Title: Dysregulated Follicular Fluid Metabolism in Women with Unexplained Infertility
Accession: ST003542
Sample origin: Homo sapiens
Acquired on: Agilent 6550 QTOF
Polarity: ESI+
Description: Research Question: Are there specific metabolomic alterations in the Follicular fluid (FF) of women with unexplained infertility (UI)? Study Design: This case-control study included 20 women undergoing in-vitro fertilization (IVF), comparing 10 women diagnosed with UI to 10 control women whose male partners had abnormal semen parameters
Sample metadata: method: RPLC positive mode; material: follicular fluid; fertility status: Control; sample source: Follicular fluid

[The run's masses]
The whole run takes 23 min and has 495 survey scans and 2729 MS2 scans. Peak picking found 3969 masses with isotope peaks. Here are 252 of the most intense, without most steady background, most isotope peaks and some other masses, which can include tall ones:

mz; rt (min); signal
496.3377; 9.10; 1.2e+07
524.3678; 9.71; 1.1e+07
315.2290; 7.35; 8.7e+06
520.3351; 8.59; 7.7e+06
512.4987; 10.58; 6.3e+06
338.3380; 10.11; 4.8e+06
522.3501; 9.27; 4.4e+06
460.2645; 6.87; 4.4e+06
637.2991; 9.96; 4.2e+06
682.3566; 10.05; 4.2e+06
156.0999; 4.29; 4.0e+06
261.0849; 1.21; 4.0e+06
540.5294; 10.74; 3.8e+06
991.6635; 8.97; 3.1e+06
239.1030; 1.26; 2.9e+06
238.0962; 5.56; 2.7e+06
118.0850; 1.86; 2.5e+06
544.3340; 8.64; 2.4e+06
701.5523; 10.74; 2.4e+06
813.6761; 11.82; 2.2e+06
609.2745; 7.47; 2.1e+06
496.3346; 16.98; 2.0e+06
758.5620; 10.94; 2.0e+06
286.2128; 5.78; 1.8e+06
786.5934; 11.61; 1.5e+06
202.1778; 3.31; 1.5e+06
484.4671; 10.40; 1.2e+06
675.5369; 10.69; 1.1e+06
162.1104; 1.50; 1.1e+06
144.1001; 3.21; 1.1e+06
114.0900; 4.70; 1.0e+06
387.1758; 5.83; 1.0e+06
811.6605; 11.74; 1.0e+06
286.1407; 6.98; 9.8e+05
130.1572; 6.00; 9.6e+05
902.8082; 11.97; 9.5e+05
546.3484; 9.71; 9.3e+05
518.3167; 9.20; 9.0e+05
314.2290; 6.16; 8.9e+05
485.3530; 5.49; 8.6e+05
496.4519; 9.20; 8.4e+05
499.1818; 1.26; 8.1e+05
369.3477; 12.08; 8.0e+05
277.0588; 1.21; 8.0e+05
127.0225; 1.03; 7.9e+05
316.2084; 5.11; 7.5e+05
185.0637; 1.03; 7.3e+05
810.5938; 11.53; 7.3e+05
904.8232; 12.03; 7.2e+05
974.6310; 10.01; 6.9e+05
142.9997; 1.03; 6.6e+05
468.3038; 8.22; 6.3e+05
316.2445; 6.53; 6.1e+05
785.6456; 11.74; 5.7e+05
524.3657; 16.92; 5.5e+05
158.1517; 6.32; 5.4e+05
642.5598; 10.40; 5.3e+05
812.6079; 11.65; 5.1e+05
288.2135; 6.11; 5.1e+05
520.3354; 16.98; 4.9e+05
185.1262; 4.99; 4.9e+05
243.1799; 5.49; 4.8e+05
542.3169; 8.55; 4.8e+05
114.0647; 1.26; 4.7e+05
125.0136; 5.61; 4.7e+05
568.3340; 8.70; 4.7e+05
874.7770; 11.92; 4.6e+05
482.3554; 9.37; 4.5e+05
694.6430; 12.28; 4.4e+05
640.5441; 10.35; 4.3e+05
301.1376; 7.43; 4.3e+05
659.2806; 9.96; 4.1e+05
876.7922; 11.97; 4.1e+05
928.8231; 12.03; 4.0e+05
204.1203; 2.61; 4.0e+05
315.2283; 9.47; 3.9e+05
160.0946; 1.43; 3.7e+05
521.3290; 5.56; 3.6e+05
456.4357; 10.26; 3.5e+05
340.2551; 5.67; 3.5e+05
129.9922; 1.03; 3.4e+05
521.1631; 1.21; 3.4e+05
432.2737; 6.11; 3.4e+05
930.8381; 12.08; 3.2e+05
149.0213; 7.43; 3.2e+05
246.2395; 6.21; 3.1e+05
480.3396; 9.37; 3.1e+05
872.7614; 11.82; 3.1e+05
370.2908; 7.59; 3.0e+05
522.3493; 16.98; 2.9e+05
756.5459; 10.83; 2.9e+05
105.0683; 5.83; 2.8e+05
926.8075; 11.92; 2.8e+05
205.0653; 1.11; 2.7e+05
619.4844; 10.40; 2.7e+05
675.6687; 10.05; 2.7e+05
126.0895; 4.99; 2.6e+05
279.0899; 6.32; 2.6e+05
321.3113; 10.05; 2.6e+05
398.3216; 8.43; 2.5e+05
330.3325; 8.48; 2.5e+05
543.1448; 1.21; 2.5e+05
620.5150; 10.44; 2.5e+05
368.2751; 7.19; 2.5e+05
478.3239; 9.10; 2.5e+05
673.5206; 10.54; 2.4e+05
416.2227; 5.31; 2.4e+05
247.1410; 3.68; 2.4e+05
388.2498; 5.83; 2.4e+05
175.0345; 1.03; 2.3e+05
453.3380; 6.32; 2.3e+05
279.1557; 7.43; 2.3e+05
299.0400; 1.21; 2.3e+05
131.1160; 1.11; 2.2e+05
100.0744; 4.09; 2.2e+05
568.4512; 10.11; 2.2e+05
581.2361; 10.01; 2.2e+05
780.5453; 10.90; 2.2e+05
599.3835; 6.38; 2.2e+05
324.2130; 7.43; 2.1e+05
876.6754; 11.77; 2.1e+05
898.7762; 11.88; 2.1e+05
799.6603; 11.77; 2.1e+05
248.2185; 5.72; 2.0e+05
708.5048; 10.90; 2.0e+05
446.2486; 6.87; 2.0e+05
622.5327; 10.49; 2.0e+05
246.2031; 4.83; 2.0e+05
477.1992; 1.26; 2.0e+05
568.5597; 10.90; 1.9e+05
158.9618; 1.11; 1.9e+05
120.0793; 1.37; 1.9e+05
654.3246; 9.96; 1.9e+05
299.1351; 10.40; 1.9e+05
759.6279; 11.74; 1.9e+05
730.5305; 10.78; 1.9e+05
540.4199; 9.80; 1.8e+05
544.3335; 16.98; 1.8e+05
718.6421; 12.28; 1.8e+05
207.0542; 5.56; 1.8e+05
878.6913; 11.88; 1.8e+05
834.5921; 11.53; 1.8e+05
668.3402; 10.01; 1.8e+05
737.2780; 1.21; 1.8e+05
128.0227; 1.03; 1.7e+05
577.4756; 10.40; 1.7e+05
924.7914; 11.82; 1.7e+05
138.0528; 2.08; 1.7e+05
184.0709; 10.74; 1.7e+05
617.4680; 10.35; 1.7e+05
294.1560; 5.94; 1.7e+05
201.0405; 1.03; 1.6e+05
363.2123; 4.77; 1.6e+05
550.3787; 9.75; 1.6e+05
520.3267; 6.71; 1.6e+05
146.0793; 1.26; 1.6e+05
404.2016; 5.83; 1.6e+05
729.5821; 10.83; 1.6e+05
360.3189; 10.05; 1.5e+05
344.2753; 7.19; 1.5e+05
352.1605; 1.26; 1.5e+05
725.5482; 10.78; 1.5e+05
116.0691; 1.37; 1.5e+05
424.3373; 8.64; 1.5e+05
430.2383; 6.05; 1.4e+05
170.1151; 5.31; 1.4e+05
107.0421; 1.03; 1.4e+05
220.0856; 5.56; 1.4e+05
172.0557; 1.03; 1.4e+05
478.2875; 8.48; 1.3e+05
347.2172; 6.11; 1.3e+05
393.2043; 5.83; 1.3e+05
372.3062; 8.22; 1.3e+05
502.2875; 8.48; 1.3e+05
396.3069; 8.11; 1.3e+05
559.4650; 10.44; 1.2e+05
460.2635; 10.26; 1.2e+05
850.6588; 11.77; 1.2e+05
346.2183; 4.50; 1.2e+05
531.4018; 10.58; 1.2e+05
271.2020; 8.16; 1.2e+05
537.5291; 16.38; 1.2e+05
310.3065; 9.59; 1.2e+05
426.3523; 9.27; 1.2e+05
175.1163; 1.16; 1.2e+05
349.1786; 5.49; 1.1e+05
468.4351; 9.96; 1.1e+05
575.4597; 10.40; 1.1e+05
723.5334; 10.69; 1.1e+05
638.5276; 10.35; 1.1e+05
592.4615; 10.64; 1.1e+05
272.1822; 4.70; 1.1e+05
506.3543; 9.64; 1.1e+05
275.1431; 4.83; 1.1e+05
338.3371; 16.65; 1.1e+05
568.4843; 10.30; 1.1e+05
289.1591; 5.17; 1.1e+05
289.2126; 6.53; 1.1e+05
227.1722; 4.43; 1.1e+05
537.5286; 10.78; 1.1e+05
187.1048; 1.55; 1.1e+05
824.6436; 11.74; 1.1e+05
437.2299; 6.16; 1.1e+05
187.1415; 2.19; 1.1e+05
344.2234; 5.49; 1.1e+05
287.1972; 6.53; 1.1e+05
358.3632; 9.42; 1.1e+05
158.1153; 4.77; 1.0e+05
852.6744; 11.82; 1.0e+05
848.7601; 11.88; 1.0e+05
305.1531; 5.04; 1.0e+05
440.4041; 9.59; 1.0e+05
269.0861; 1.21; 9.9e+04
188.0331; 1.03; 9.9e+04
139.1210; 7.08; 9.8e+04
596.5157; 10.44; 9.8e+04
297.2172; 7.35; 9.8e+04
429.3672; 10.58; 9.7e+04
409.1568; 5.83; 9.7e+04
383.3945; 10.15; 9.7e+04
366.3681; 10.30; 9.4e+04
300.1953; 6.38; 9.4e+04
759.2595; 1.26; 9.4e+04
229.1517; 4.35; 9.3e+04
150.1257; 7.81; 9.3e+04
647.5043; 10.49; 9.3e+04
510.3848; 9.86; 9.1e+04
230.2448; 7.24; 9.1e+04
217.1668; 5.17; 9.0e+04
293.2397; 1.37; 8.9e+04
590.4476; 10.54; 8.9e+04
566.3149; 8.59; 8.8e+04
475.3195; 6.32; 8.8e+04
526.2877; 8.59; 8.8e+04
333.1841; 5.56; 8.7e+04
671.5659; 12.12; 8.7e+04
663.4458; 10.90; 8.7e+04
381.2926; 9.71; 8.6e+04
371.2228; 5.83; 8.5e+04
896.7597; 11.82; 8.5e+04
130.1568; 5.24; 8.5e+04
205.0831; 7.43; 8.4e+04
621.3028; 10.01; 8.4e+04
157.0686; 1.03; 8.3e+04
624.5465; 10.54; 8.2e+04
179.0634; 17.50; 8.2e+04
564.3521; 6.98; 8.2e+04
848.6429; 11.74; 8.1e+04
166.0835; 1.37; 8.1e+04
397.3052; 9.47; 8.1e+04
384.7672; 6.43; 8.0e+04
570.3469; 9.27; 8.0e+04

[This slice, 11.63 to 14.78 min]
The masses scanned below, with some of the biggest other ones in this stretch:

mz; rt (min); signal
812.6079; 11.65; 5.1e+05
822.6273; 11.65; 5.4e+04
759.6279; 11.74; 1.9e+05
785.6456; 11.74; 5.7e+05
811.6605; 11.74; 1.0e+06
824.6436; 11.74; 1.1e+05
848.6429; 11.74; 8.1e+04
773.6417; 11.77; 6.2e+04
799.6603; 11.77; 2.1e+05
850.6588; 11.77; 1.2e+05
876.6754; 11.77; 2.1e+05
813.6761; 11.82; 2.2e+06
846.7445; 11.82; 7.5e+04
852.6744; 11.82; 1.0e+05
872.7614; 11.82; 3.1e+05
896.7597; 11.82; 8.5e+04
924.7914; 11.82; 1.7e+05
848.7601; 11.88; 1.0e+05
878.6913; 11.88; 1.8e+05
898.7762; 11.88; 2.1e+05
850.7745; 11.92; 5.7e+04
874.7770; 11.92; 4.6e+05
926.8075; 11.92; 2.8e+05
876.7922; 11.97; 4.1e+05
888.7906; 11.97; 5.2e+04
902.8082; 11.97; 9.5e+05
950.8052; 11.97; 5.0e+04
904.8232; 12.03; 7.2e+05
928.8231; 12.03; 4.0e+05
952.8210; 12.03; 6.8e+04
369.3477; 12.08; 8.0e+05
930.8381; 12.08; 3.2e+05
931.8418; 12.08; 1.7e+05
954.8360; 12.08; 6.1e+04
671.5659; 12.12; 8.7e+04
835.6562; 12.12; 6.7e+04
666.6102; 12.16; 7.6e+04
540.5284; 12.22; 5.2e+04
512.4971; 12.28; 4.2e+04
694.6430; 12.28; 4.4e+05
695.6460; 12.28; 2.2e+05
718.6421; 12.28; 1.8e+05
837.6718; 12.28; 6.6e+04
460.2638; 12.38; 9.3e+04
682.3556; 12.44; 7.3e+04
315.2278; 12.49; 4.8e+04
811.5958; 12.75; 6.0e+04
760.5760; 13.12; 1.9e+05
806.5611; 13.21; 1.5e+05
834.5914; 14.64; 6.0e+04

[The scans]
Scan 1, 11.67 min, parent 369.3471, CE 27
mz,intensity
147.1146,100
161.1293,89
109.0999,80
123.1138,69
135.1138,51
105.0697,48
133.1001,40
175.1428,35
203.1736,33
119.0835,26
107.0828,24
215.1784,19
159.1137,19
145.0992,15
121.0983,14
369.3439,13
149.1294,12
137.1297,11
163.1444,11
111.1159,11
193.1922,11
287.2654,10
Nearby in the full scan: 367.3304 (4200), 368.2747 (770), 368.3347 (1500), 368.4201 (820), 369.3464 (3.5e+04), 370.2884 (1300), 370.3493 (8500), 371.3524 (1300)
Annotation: Tentative composition C27H45+. Much of the strong signal is not assigned to this ion.

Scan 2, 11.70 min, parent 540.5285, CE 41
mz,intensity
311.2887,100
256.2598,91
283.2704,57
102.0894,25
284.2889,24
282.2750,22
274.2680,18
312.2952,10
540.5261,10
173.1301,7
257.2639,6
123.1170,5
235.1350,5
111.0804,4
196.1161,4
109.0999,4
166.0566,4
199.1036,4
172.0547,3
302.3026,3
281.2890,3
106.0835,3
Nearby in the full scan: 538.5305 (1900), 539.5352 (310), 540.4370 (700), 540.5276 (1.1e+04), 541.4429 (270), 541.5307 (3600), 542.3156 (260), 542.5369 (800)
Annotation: The ion is C34H70NO3+. A better scan would help confirm this. Much of the strong signal is not assigned to this ion.

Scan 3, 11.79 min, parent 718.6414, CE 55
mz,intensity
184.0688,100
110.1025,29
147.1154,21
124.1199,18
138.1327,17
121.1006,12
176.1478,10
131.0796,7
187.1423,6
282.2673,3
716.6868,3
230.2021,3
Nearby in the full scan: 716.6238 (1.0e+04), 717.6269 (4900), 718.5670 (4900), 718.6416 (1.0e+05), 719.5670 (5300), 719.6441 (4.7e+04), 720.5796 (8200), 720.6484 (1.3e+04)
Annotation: Tentative composition C49H84NO2+. A better scan would help confirm this. Much of the strong signal is not assigned to this ion.

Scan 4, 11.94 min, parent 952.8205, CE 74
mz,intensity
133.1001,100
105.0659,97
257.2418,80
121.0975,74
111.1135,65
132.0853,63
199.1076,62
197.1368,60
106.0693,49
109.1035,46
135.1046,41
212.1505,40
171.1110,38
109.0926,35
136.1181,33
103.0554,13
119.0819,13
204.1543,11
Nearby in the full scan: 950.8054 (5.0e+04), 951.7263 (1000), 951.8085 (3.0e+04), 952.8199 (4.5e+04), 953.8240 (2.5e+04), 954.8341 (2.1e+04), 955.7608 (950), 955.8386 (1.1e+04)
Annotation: Tentative composition C59H111NNaO6+. Another ion of the same compound would help confirm this.

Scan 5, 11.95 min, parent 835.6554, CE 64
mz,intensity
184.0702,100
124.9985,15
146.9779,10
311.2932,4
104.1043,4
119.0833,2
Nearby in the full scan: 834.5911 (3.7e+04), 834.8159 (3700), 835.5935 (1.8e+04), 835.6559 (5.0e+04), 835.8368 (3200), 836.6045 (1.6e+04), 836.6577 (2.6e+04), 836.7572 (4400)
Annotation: Tentative composition C47H93N2NaO6P+. Another ion of the same compound would help confirm this.

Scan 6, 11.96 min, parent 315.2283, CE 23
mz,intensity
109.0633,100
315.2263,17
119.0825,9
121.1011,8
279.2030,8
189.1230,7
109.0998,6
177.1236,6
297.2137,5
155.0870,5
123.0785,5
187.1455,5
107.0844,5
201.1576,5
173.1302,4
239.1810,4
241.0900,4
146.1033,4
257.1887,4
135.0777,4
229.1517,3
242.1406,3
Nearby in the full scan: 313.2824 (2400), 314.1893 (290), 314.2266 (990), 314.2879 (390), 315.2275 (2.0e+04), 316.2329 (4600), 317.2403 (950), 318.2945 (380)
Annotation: Tentatively progesterone, CC(=O)C1CCC2C3CCC4=CC(=O)CCC4(C)C3CCC12C or a related isomer (C21H30O2, [M+H]+). (p = 0.67). Likely class: Steroids and steroid derivatives. A better scan would help confirm this.
Structure candidates for C21H30O2 [M+H]+, most likely first:
- 47% progesterone, CC(=O)C1CCC2C3CCC4=CC(=O)CCC4(C)C3CCC12C
- 14% CC(=O)C1CCC2C1CCC1(C)C2CCC2=CC(=O)CCC21C
- 9% C=C1CCC(O)CC1=CC=C1CCCC2(C)C(C(C)=O)CCC12
- 5% CC(C)C12CCC3C(CCC4=CC(=O)CCC43C)C1CCC2=O
- 3% CC(=O)C1CCC2C3CCC4=CCC(=O)CC4(C)C3CCC12C
- 22% something else
Assigned peaks:
- 315.2263 C21H31O2+ (precursor)
- 187.1455 C14H19+
- 173.1302 C13H17+
- 123.0785 C8H11O+
- 121.1011 C9H13+
- 109.0998 C8H13+
- 109.0633 C7H9O+
- 107.0844 C8H11+

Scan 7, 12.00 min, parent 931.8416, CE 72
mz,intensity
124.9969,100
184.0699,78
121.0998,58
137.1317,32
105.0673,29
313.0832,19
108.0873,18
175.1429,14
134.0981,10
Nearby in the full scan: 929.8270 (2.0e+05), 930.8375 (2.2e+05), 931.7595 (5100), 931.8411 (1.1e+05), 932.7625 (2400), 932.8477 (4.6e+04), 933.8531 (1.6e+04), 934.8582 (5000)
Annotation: Fragments with one fitting formula: 137.1317 C10H17+, 121.0998 C9H13+.

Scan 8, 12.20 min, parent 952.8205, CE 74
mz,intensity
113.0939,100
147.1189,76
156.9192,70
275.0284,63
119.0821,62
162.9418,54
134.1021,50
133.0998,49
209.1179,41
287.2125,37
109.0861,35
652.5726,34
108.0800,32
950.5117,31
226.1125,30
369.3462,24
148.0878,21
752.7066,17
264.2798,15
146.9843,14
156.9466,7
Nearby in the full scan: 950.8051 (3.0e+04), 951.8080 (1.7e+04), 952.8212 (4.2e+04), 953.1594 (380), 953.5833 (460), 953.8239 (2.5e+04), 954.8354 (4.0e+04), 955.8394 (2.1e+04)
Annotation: Tentative composition C59H111NNaO6+. Another ion of the same compound would help confirm this. Much of the strong signal is not assigned to this ion.

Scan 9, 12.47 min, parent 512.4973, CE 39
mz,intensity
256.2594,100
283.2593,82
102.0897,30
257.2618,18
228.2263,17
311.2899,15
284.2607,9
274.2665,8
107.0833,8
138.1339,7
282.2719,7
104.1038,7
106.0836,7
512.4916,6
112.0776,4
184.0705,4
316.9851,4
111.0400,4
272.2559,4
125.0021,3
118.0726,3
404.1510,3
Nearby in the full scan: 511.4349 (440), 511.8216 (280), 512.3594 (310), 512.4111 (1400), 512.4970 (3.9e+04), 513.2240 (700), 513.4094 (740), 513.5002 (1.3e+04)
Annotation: The ion is C32H66NO3+. A better scan would help confirm this. Much of the strong signal is not assigned to this ion.

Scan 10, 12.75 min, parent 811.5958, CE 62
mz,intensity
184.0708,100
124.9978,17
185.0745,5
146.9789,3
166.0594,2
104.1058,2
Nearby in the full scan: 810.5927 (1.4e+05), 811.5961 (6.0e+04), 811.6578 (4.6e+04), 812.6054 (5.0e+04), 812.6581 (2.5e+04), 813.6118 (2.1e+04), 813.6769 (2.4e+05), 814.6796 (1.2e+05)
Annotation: Probably PC 38:4, C46H84NO8P, as [M+H]+. The selected precursor is its M+1 isotope peak. (p = 0.86)

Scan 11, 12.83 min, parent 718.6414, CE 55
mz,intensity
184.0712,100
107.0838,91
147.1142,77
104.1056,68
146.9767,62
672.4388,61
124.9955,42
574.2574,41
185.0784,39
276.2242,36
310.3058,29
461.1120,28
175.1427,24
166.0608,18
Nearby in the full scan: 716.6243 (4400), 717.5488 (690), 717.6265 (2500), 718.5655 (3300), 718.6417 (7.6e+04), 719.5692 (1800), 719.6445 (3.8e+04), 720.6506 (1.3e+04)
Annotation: Fragments with one fitting formula: 107.0838 C8H11+, 104.1056 C5H14NO+.

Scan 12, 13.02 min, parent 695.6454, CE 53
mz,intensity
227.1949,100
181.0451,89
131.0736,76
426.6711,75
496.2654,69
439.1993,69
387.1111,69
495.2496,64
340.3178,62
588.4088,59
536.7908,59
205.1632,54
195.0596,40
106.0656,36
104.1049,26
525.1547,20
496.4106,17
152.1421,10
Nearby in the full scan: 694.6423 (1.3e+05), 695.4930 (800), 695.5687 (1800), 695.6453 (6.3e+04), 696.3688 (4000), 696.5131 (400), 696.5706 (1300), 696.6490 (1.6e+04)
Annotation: Tentative composition C47H84NO2+. The selected precursor is its M+1 isotope peak.

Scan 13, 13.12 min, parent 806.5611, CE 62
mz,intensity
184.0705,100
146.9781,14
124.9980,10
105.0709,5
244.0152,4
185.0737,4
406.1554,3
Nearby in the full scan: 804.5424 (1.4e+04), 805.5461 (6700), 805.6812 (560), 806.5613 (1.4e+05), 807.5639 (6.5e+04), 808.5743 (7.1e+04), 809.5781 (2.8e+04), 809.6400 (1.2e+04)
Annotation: The ion is C46H81NO8P+. (p = 1.00). Likely class: Glycerophospholipids.
Assigned peaks:
- 244.0152 C12H7NO3P+
- 124.9980 C2H6O4P+

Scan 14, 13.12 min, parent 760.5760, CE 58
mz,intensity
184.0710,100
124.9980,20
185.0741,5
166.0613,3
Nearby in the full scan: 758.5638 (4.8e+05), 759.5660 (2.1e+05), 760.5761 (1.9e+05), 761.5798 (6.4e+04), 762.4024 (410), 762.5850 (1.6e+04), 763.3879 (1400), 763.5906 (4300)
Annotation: A weak lead: PC 34:2, C42H80NO8P, [M+H]+. The selected precursor is its M+2 isotope peak. (p = 0.68)

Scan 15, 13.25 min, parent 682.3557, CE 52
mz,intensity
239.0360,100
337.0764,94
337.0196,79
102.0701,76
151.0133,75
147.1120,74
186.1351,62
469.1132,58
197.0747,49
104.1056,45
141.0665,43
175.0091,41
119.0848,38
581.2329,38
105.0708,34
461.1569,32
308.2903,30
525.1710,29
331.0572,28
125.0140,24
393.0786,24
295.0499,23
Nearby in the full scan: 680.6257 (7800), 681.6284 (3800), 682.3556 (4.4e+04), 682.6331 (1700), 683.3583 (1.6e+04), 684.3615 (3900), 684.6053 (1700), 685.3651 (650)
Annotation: Fragments with one fitting formula: 119.0848 C9H11+, 104.1056 C5H14NO+.

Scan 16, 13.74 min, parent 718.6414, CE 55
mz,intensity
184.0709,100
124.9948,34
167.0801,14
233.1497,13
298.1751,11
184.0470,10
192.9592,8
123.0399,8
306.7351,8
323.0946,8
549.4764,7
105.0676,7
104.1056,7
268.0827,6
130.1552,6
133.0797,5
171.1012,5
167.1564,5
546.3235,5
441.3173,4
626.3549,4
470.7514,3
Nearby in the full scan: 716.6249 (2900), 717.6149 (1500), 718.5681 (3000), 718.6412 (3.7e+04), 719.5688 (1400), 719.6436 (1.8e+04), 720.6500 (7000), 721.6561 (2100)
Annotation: Fragments with one fitting formula: 171.1012 C9H15O3+, 104.1056 C5H14NO+.

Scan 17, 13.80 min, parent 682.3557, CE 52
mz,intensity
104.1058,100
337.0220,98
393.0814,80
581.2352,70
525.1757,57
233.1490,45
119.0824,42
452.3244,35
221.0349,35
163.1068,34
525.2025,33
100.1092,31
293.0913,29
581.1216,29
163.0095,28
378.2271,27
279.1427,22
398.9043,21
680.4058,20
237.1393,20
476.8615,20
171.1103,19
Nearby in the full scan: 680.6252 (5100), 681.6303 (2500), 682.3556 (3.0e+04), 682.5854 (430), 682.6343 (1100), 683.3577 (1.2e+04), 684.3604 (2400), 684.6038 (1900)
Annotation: Fragments with one fitting formula: 104.1058 C5H14NO+.

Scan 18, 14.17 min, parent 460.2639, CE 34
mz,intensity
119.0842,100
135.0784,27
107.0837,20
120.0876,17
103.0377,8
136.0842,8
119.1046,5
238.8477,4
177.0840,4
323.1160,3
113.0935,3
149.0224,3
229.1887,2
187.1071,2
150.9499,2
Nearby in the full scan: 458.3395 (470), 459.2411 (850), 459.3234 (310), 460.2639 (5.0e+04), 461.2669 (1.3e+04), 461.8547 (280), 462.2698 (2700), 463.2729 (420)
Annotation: The ion is C26H38NO6+. A better scan would help confirm this. (p = 0.95).
Assigned peaks:
- 135.0784 C9H11O+
- 119.0842 C9H11+
- 107.0837 C8H11+
- 103.0377 C4H7O3+

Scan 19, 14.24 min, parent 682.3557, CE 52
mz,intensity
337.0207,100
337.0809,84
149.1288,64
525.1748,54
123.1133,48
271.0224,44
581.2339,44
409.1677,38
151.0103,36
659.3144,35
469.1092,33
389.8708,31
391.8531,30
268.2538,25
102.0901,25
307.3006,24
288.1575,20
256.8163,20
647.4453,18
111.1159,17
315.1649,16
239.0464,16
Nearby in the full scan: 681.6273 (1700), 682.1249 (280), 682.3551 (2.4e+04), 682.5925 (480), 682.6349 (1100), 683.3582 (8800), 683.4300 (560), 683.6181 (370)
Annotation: Fragments with one fitting formula: 111.1159 C8H15+.

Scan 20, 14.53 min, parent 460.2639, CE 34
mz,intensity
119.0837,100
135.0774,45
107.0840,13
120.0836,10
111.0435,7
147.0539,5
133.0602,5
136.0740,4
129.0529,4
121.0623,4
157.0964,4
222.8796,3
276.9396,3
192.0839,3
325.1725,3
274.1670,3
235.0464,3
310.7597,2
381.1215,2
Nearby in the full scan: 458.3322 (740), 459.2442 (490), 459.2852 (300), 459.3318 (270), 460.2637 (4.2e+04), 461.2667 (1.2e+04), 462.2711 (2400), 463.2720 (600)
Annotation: The ion is C26H38NO6+. A better scan would help confirm this. (p = 0.90).
Assigned peaks:
- 136.0740 C8H10NO+
- 129.0529 C6H9O3+
- 119.0837 C9H11+
- 111.0435 C6H7O2+
- 107.0840 C8H11+

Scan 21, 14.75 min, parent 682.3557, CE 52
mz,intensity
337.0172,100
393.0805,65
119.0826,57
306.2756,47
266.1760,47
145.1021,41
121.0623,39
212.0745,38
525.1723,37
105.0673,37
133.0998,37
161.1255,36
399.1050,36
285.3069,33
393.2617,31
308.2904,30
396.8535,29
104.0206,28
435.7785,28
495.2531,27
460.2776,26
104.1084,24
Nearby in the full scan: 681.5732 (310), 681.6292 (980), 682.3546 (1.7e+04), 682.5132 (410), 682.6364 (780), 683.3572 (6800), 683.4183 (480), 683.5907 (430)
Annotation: Fragments with one fitting formula: 133.0998 C10H13+.

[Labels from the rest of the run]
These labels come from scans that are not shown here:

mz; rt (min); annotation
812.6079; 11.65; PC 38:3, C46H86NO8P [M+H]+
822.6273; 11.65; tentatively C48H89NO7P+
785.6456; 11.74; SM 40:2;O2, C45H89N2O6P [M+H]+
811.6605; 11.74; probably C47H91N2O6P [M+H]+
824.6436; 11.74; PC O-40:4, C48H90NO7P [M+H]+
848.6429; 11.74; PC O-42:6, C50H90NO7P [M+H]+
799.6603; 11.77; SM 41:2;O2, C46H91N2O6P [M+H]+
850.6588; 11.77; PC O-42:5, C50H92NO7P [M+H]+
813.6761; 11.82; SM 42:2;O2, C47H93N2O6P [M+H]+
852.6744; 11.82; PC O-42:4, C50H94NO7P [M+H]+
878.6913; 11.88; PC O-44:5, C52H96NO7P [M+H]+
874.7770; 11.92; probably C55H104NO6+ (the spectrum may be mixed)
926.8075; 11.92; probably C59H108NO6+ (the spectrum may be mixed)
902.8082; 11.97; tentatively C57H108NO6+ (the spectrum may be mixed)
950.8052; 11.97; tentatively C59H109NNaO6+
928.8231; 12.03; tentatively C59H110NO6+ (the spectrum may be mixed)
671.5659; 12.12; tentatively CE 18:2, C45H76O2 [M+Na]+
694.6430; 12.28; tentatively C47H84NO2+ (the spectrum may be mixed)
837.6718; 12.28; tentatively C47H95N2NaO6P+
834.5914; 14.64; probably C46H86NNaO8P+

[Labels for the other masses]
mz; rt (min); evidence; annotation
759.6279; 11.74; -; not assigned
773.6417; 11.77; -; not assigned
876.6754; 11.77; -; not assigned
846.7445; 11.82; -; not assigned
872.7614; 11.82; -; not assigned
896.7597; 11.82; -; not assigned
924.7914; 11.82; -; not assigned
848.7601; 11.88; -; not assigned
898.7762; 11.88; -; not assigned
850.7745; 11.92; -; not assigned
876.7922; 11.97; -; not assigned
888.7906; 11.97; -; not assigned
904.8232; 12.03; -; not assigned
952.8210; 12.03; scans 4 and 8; tentatively C59H111NNaO6+
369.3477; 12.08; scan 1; tentatively C27H45+ (the spectrum may be mixed)
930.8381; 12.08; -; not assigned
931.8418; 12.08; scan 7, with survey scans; probably an isotope peak of 930.8381
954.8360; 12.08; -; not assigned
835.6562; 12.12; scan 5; tentatively C47H93N2NaO6P+
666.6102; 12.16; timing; probably [M+NH4]+ of the molecule that gives 671.5659 (tentatively CE 18:2)
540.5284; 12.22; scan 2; probably C34H70NO3+ (the spectrum may be mixed)
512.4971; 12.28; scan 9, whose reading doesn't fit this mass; not assigned
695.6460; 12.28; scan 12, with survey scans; probably an isotope peak of 694.6430
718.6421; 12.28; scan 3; tentatively C49H84NO2+ (the spectrum may be mixed)
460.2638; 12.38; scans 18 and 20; probably C26H38NO6+
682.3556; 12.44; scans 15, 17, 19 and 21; not assigned
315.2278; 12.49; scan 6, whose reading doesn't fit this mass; not assigned
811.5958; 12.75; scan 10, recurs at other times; perhaps an isotope peak of C46H85NO8P+ (perhaps background, or a peak's tail)
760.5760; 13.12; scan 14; perhaps an isotope peak of C42H81NO8P+
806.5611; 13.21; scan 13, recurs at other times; C46H81NO8P+ (perhaps background, or a peak's tail)

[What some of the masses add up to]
- At 12.12 min, 2 masses probably come from one molecule, tentatively CE 18:2 (C45H76O2): 671.5659 [M+Na]+ and 666.6102 [M+NH4]+.